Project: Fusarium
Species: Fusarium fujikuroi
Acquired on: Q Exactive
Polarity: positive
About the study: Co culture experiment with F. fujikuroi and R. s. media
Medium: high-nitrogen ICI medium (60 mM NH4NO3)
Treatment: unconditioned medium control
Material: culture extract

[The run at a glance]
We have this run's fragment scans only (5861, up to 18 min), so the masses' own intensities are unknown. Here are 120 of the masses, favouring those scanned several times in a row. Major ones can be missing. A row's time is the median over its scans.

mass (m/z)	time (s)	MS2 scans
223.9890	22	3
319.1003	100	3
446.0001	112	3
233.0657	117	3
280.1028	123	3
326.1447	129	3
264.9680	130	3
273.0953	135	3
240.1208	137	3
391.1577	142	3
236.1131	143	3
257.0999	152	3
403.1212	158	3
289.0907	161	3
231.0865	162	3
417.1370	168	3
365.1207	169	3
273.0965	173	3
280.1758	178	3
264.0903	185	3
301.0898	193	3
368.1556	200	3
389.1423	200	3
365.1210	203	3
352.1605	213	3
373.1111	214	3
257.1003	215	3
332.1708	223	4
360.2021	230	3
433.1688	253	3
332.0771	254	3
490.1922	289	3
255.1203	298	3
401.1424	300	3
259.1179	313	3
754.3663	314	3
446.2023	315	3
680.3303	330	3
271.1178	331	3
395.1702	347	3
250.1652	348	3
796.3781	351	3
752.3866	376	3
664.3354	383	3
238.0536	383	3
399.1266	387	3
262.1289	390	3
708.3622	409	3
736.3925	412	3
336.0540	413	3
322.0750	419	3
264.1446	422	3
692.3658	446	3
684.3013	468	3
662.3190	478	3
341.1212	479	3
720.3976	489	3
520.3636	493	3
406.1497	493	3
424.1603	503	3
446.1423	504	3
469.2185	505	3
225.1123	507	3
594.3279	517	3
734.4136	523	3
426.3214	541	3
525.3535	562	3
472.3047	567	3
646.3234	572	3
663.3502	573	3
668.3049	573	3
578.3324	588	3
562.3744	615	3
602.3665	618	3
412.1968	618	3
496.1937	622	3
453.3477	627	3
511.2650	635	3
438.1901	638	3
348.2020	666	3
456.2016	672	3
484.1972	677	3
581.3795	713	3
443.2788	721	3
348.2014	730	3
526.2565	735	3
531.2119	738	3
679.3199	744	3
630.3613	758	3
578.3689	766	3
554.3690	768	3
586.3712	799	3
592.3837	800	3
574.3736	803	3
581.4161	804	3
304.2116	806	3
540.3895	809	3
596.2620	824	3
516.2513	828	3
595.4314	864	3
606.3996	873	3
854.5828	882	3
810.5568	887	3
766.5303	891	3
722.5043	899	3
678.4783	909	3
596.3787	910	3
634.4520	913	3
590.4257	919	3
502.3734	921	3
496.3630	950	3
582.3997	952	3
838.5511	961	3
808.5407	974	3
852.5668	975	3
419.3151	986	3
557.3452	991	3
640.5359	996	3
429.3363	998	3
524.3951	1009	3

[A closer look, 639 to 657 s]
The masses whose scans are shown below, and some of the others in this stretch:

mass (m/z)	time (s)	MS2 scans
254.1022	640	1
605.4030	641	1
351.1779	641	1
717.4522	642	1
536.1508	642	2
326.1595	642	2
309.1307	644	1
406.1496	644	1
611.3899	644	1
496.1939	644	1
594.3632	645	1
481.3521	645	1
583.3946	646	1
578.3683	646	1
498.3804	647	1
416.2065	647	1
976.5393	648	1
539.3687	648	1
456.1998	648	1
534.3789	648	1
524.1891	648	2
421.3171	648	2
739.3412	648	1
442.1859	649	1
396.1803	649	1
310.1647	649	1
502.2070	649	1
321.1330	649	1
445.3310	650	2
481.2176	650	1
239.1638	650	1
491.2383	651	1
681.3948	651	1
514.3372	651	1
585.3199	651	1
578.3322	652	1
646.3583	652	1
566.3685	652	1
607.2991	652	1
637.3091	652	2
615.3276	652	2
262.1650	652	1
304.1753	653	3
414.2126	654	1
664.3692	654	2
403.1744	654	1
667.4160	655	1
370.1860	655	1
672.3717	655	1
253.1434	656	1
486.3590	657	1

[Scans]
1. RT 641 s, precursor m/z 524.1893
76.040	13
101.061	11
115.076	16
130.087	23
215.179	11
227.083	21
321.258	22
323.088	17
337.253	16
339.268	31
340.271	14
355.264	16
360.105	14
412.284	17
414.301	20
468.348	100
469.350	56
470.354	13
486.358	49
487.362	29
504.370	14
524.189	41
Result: Low-mass fragments fit 130.087 C6H12NO2+, 115.076 C6H11O2+, 101.061 C5H9O2+, 76.040 C2H6NO2+.

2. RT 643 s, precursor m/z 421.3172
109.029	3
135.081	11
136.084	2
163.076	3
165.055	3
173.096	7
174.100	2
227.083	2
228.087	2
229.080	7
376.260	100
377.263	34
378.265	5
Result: Precursor loses C2H7N to 376.260. Low-mass fragments fit 135.081 C9H11O+.

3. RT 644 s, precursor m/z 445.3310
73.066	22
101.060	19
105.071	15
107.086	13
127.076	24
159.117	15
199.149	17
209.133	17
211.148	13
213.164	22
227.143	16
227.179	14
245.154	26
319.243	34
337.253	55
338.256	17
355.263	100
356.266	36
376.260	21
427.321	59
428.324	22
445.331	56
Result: Ion formula probably C28H45O4+. Likely class: Steroids and steroid derivatives.
Peak assignments: m/z 73.066 C4H9O+; m/z 101.060 C5H9O2+; m/z 105.071 C8H9+; m/z 107.086 C8H11+; m/z 127.076 C7H11O2+; m/z 159.117 C12H15+; m/z 199.149 C15H19+; m/z 209.133 C16H17+; m/z 211.148 C16H19+; m/z 213.164 C16H21+; m/z 227.143 C16H19O+; m/z 227.179 C17H23+; m/z 245.154 C16H21O2+; m/z 355.263 C24H35O2+ (loss of C4H10O2); m/z 427.321 C28H43O3+ (loss of H2O); m/z 445.331 C28H45O4+ (precursor)

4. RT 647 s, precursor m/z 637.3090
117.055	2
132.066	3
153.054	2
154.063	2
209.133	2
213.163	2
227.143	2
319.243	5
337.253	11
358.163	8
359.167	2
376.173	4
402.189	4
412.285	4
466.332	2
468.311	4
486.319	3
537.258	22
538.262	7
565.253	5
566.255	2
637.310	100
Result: Ion C33H46N2NaO9+, likely [M+Na]+ of C33H46N2O9; structure open.
Peak assignments: m/z 117.055 C5H9O3+; m/z 132.066 C5H10NO3+; m/z 153.054 C8H9O3+; m/z 154.063 C9H9NNa+; m/z 209.133 C16H17+; m/z 227.143 C16H19O+; m/z 319.243 C24H31+; m/z 358.163 C18H25NNaO5+; m/z 376.173 C18H27NNaO6+; m/z 402.189 C20H29NNaO6+; m/z 537.258 C28H38N2NaO7+ (loss of C5H8O2); m/z 565.253 C29H38N2NaO8+ (loss of C4H8O); m/z 637.310 C33H46N2NaO9+ (precursor)

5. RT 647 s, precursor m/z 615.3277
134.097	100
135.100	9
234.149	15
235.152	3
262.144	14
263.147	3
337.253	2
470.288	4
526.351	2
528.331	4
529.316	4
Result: Comes out with scan 4, and the two masses fit one molecule, C33H46N2O9, as [M+Na]+ there and [M+H]+ here. So this ion is probably C33H47N2O9+.
Peak assignments: m/z 134.097 C9H12N+; m/z 234.149 C14H20NO2+; m/z 262.144 C15H20NO3+

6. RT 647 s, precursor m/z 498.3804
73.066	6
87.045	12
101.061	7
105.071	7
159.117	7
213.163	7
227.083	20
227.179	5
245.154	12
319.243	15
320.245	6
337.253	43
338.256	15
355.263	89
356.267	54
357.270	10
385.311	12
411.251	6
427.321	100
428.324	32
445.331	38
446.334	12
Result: [M+NH4]+ of C28H48O6; probably CCC(O)COC(=O)CCC(C)C1CCC2C3C(O)CC4CC(O)CCC4(C)C3CC(O)C12C or a near isomer.

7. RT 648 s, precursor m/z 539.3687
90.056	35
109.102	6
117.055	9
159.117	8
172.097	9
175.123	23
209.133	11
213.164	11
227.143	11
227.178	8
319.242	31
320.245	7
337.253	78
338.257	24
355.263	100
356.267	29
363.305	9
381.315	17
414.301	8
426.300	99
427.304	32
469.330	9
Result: Ion C29H51N2O7+, likely [M+NH4]+ of C29H47NO7; structure open.

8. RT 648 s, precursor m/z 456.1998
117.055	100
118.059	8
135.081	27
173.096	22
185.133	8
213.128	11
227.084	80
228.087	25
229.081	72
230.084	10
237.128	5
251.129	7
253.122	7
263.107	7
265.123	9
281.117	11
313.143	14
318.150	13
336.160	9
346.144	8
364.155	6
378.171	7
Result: Ion formula probably C25H30NO7+. A better scan would help confirm this.
Peak assignments: m/z 117.055 C5H9O3+; m/z 135.081 C9H11O+; m/z 173.096 C12H13O+; m/z 185.133 C14H17+; m/z 213.128 C15H17O+; m/z 237.128 C17H17O+; m/z 251.129 C14H19O4+; m/z 253.122 C17H17O2+; m/z 263.107 C18H15O2+ (loss of C7H15NO5); m/z 265.123 C18H17O2+ (loss of C7H13NO5); m/z 281.117 C18H17O3+ (loss of C7H13NO4); m/z 313.143 C19H21O4+ (loss of C6H9NO3); m/z 318.150 C21H20NO2+ (loss of C4H10O5); m/z 336.160 C21H22NO3+ (loss of C4H8O4); m/z 346.144 C22H20NO3+; m/z 364.155 C22H22NO4+ (loss of C3H8O3); m/z 378.171 C23H24NO4+ (loss of C2H6O3)

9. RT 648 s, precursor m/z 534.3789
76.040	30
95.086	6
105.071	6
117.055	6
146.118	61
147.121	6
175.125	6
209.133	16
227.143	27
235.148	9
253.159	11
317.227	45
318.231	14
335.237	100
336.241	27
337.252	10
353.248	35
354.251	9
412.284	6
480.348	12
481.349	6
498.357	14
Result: Precursor loses 3 H2O to 480.348. Low-mass fragments fit 146.118 C7H16NO2+, 117.055 C5H9O3+, 105.071 C8H9+, 95.086 C7H11+, 76.040 C2H6NO2+.

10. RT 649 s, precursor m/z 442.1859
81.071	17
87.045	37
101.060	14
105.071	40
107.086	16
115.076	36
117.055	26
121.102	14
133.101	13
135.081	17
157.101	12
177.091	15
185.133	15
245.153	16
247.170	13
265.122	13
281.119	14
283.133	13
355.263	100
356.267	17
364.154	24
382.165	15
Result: Ion formula probably C24H28NO7+. A better scan would help confirm this.
Chance of each structure for C24H27NO7 [M+H]+: 20% Platensimycin, CC12CC34C=CC(=O)C(C)(CCC(=O)Nc5c(O)ccc(C(=O)O)c5O)C3C(CC1C4)O2; 4% Platencin A1, C=C1CC23C=CC(=O)C(C)(CCC(=O)Nc4c(O)ccc(C(=O)O)c4O)C2CC1CC3O; 76% not listed
Peak assignments: m/z 81.071 C6H9+; m/z 87.045 C4H7O2+; m/z 101.060 C5H9O2+; m/z 105.071 C8H9+; m/z 107.086 C8H11+; m/z 115.076 C6H11O2+; m/z 117.055 C5H9O3+; m/z 121.102 C9H13+; m/z 133.101 C10H13+; m/z 135.081 C9H11O+; m/z 157.101 C12H13+; m/z 177.091 C11H13O2+; m/z 185.133 C14H17+; m/z 245.153 C16H21O2+ (loss of C8H7NO5); m/z 247.170 C16H23O2+ (loss of C8H5NO5); m/z 265.122 C18H17O2+ (loss of C6H11NO5); m/z 281.119 C18H17O3+ (loss of C6H11NO4); m/z 283.133 C18H19O3+ (loss of C6H9NO4); m/z 364.154 C22H22NO4+ (loss of C2H6O3); m/z 382.165 C22H24NO5+ (loss of C2H4O2)

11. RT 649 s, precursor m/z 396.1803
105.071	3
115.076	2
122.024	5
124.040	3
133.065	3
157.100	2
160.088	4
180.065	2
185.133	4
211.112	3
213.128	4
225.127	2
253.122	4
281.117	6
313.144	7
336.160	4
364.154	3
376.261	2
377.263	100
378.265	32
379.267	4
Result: Ion formula probably C23H26NO5+. Some main peaks are unassigned, so the spectrum may be mixed.

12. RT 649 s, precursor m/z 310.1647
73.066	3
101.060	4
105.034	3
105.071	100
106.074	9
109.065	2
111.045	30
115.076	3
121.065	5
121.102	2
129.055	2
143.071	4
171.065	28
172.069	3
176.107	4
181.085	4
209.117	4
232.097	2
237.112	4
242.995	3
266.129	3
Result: Ion C16H24NO5+, likely [M+NH4]+ of C16H20O5; structure open.
Peak assignments: m/z 105.071 C8H9+; m/z 111.045 C6H7O2+ (loss of C10H17NO3); m/z 121.065 C8H9O+ (loss of C8H15NO4); m/z 171.065 C8H11O4+ (loss of C8H13NO); m/z 237.112 C13H17O4+ (loss of C3H7NO)

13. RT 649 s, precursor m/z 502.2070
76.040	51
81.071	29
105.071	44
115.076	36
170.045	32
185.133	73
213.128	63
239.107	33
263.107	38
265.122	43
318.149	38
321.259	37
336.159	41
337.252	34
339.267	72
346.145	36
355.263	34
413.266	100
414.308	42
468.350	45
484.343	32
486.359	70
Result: Ion C26H32NO9+, likely [M+H]+ of C26H31NO9; structure open.
Peak assignments: m/z 76.040 C2H6NO2+; m/z 81.071 C6H9+; m/z 105.071 C8H9+; m/z 115.076 C6H11O2+; m/z 170.045 C7H8NO4+; m/z 185.133 C14H17+; m/z 213.128 C15H17O+; m/z 239.107 C16H15O2+; m/z 263.107 C18H15O2+; m/z 265.122 C18H17O2+; m/z 318.149 C21H20NO2+ (loss of C5H12O7); m/z 336.159 C21H22NO3+ (loss of C5H10O6)

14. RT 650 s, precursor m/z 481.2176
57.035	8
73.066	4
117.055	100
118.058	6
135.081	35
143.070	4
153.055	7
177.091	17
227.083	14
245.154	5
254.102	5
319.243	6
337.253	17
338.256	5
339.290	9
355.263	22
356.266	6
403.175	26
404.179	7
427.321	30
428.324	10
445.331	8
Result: Low-mass fragments fit 135.081 C9H11O+, 117.055 C5H9O3+.

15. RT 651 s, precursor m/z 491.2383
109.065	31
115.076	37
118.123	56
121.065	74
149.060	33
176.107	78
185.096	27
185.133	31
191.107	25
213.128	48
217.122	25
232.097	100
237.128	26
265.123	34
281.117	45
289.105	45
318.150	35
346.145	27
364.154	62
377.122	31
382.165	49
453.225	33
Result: Ion formula probably C25H35N2O8+.
Peak assignments: m/z 109.065 C7H9O+; m/z 115.076 C6H11O2+; m/z 118.123 C6H16NO+; m/z 121.065 C8H9O+; m/z 149.060 C9H9O2+; m/z 176.107 C11H14NO+; m/z 185.096 C13H13O+; m/z 185.133 C14H17+; m/z 191.107 C12H15O2+; m/z 213.128 C15H17O+; m/z 217.122 C14H17O2+; m/z 232.097 C13H14NO3+; m/z 237.128 C17H17O+; m/z 265.123 C18H17O2+; m/z 281.117 C18H17O3+; m/z 289.105 C11H17N2O7+; m/z 346.145 C22H20NO3+; m/z 364.154 C22H22NO4+; m/z 382.165 C22H24NO5+; m/z 453.225 C22H33N2O8+ (loss of C3H2)

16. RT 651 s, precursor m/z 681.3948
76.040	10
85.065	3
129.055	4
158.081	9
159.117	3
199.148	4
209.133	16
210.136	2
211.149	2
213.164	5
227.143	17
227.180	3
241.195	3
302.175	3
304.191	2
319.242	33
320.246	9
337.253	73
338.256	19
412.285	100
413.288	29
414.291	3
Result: Tentative formulas, best first: C35H57N2O11+, score 0.18.

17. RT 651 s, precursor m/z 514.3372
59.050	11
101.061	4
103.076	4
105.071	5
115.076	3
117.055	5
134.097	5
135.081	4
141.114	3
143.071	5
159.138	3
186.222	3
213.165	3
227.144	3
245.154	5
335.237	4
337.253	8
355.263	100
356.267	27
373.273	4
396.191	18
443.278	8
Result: Ion C27H48NO8+, likely [M+NH4]+ of C27H44O8; structure open.
Chance of each structure for C27H44O8 [M+NH4]+: 9% CC(CCC(=O)OC(=O)C(O)CO)C1CCC2C3C(O)CC4CC(O)CCC4(C)C3CC(O)C12C; 4% CC(CCC(=O)O)C1CCC2C3C(O)CC4CC(OC(=O)OCCO)CCC4(C)C3CC(O)C12C (in silico); 87% not listed
Peak assignments: m/z 59.050 C3H7O+; m/z 103.076 C5H11O2+; m/z 105.071 C8H9+; m/z 117.055 C5H9O3+; m/z 135.081 C9H11O+; m/z 245.154 C16H21O2+; m/z 335.237 C24H31O+; m/z 337.253 C24H33O+; m/z 355.263 C24H35O2+; m/z 373.273 C24H37O3+

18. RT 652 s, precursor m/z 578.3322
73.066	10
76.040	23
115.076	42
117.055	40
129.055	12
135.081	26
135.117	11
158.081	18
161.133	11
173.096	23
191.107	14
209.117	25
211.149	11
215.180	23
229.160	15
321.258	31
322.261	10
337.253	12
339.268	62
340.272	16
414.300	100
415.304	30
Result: Ion C31H48NO9+, likely [M+H]+ of C31H47NO9; structure open. Likely class: Steroids and steroid derivatives.
Peak assignments: m/z 73.066 C4H9O+; m/z 76.040 C2H6NO2+; m/z 115.076 C6H11O2+; m/z 117.055 C5H9O3+; m/z 129.055 C6H9O3+; m/z 135.081 C9H11O+; m/z 135.117 C10H15+; m/z 158.081 C7H12NO3+; m/z 161.133 C12H17+; m/z 173.096 C12H13O+; m/z 191.107 C12H15O2+; m/z 209.117 C12H17O3+; m/z 211.149 C16H19+; m/z 215.180 C16H23+; m/z 229.160 C16H21O+; m/z 321.258 C24H33+; m/z 337.253 C24H33O+; m/z 339.268 C24H35O+; m/z 414.300 C26H40NO3+ (loss of C5H8O6)

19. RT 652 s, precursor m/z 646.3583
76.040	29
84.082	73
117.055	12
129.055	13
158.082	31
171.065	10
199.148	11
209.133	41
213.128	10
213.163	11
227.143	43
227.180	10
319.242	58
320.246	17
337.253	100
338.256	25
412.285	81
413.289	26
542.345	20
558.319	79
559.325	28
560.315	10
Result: Low-mass fragments fit 158.082 C7H12NO3+, 129.055 C6H9O3+, 117.055 C5H9O3+, 84.082 C5H10N+. Possible markers: 84.082 (lysine or pipecolate immonium).

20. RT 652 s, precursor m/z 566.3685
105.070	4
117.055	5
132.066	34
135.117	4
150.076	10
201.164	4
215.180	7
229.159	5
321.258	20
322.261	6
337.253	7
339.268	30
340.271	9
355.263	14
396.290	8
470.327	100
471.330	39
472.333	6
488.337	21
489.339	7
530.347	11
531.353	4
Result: Ion formula probably C31H52NO8+.
Peak assignments: m/z 105.070 C8H9+; m/z 117.055 C5H9O3+; m/z 132.066 C5H10NO3+; m/z 135.117 C10H15+; m/z 150.076 C5H12NO4+; m/z 215.180 C16H23+; m/z 229.159 C16H21O+; m/z 339.268 C24H35O+; m/z 355.263 C24H35O2+; m/z 470.327 C29H44NO4+; m/z 488.337 C29H46NO5+ (loss of C2H6O3); m/z 530.347 C31H48NO6+ (loss of 2 H2O)

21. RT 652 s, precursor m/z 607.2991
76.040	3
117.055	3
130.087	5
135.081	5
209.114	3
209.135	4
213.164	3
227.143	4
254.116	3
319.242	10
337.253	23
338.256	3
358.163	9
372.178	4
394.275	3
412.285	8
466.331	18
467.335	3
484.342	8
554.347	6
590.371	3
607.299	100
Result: Low-mass fragments fit 135.081 C9H11O+, 130.087 C6H12NO2+, 117.055 C5H9O3+, 76.040 C2H6NO2+.

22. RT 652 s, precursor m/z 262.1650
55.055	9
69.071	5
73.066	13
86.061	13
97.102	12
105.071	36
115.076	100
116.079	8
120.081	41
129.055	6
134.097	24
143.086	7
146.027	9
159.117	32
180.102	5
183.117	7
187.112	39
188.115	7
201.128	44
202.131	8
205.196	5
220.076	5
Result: Ion formula probably C12H24NO5+. The call may need more than this one scan.
Peak assignments: m/z 69.071 C5H9+ (loss of C7H15NO5); m/z 73.066 C4H9O+ (loss of C8H15NO4); m/z 97.102 C7H13+ (loss of C5H11NO5); m/z 105.071 C8H9+; m/z 115.076 C6H11O2+ (loss of C6H13NO3); m/z 129.055 C6H9O3+ (loss of C6H15NO2); m/z 143.086 C11H11+; m/z 180.102 C10H14NO2+

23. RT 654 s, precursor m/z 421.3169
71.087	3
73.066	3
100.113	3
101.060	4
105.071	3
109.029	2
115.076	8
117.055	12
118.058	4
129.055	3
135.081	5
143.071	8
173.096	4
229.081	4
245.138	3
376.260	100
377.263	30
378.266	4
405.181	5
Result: Tentative formulas, best first: C23H41N4O3+, score 0.34. Precursor loses C2H7N to 376.260. Low-mass fragments fit 117.055 C5H9O3+, 115.076 C6H11O2+.

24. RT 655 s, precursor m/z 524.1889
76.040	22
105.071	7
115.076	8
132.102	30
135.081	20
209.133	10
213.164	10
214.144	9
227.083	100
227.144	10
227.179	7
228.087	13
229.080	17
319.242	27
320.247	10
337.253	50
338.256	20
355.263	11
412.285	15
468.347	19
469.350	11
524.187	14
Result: Elutes with scan 13, and together they fit one molecule, C26H31NO9, as [M+H]+ there and [M+Na]+ here. That would make the ion C26H31NNaO9+.
Peak assignments: m/z 76.040 C2H6NO2+; m/z 105.071 C8H9+; m/z 115.076 C6H11O2+; m/z 132.102 C6H14NO2+; m/z 135.081 C9H11O+; m/z 209.133 C16H17+; m/z 213.164 C16H21+; m/z 214.144 C11H20NO3+; m/z 227.144 C16H19O+; m/z 227.179 C17H23+; m/z 524.187 C26H31NNaO9+ (precursor)

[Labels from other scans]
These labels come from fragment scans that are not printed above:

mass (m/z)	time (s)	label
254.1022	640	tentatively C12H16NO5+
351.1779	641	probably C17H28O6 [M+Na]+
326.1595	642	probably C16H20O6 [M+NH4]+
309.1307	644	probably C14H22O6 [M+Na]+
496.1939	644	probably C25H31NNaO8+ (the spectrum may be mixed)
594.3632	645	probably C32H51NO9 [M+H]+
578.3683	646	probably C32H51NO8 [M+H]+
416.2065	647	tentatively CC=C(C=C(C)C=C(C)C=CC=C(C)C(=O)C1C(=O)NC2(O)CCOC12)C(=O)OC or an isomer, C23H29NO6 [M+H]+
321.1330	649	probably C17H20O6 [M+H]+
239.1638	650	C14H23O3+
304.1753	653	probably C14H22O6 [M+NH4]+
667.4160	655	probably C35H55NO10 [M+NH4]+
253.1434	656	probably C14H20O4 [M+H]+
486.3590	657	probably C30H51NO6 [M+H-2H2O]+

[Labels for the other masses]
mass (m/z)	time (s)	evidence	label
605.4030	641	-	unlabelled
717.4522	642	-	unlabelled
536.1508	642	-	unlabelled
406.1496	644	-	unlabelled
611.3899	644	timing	probably [M+NH4]+ of the molecule that gives 594.3632 (C32H51NO9)
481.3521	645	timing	probably [M+H]+ of the molecule that gives 498.3804 (C28H48O6)
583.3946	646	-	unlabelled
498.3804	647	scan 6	likely CCC(O)COC(=O)CCC(C)C1CCC2C3C(O)CC4CC(O)CCC4(C)C3CC(O)C12C or an isomer, C28H48O6 [M+NH4]+
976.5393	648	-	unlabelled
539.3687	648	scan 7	probably C29H47NO7 [M+NH4]+
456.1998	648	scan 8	tentatively C25H30NO7+
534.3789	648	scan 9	unlabelled
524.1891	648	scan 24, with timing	probably [M+Na]+ of the molecule that gives 502.2070 (C26H31NO9)
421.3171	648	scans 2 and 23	unlabelled
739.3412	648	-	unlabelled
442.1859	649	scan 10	tentatively C24H28NO7+
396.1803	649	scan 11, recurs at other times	tentatively C23H26NO5+ (the spectrum may be mixed) (perhaps background, or a peak's tail)
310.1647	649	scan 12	probably C16H20O5 [M+NH4]+
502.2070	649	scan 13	probably C26H31NO9 [M+H]+
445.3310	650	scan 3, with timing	probably [M+H-2H2O]+ of the molecule that gives 498.3804 (C28H48O6)
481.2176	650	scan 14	unlabelled
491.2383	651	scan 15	tentatively C25H35N2O8+
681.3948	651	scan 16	unlabelled
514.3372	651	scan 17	probably C27H44O8 [M+NH4]+
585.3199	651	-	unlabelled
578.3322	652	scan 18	probably C31H47NO9 [M+H]+
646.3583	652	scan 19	unlabelled
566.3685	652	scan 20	tentatively C31H52NO8+
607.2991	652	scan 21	unlabelled
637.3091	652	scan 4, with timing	probably [M+Na]+ of the molecule that gives 615.3276 (C33H46N2O9)
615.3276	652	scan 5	probably C33H46N2O9 [M+H]+
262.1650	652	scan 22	tentatively C12H24NO5+
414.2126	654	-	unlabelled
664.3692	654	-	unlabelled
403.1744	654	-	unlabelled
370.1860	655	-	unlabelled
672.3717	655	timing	probably [M+Na]+ of the molecule that gives 667.4160 (C35H55NO10)

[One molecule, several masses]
- At 645 s, 2 masses probably come from one molecule, C32H51NO9: 594.3632 [M+H]+ and 611.3899 [M+NH4]+.
- At 647 s, 3 masses probably come from one molecule, likely CCC(O)COC(=O)CCC(C)C1CCC2C3C(O)CC4CC(O)CCC4(C)C3CC(O)C12C or an isomer (C28H48O6): 498.3804 [M+NH4]+, 481.3521 [M+H]+ and 445.3310 [M+H-2H2O]+.
- At 649 s, 2 masses probably come from one molecule, C26H31NO9: 502.2070 [M+H]+ and 524.1891 [M+Na]+.
- At 652 s, 2 masses probably come from one molecule, C33H46N2O9: 615.3276 [M+H]+ and 637.3091 [M+Na]+.
- At 655 s, 2 masses probably come from one molecule, C35H55NO10: 667.4160 [M+NH4]+ and 672.3717 [M+Na]+.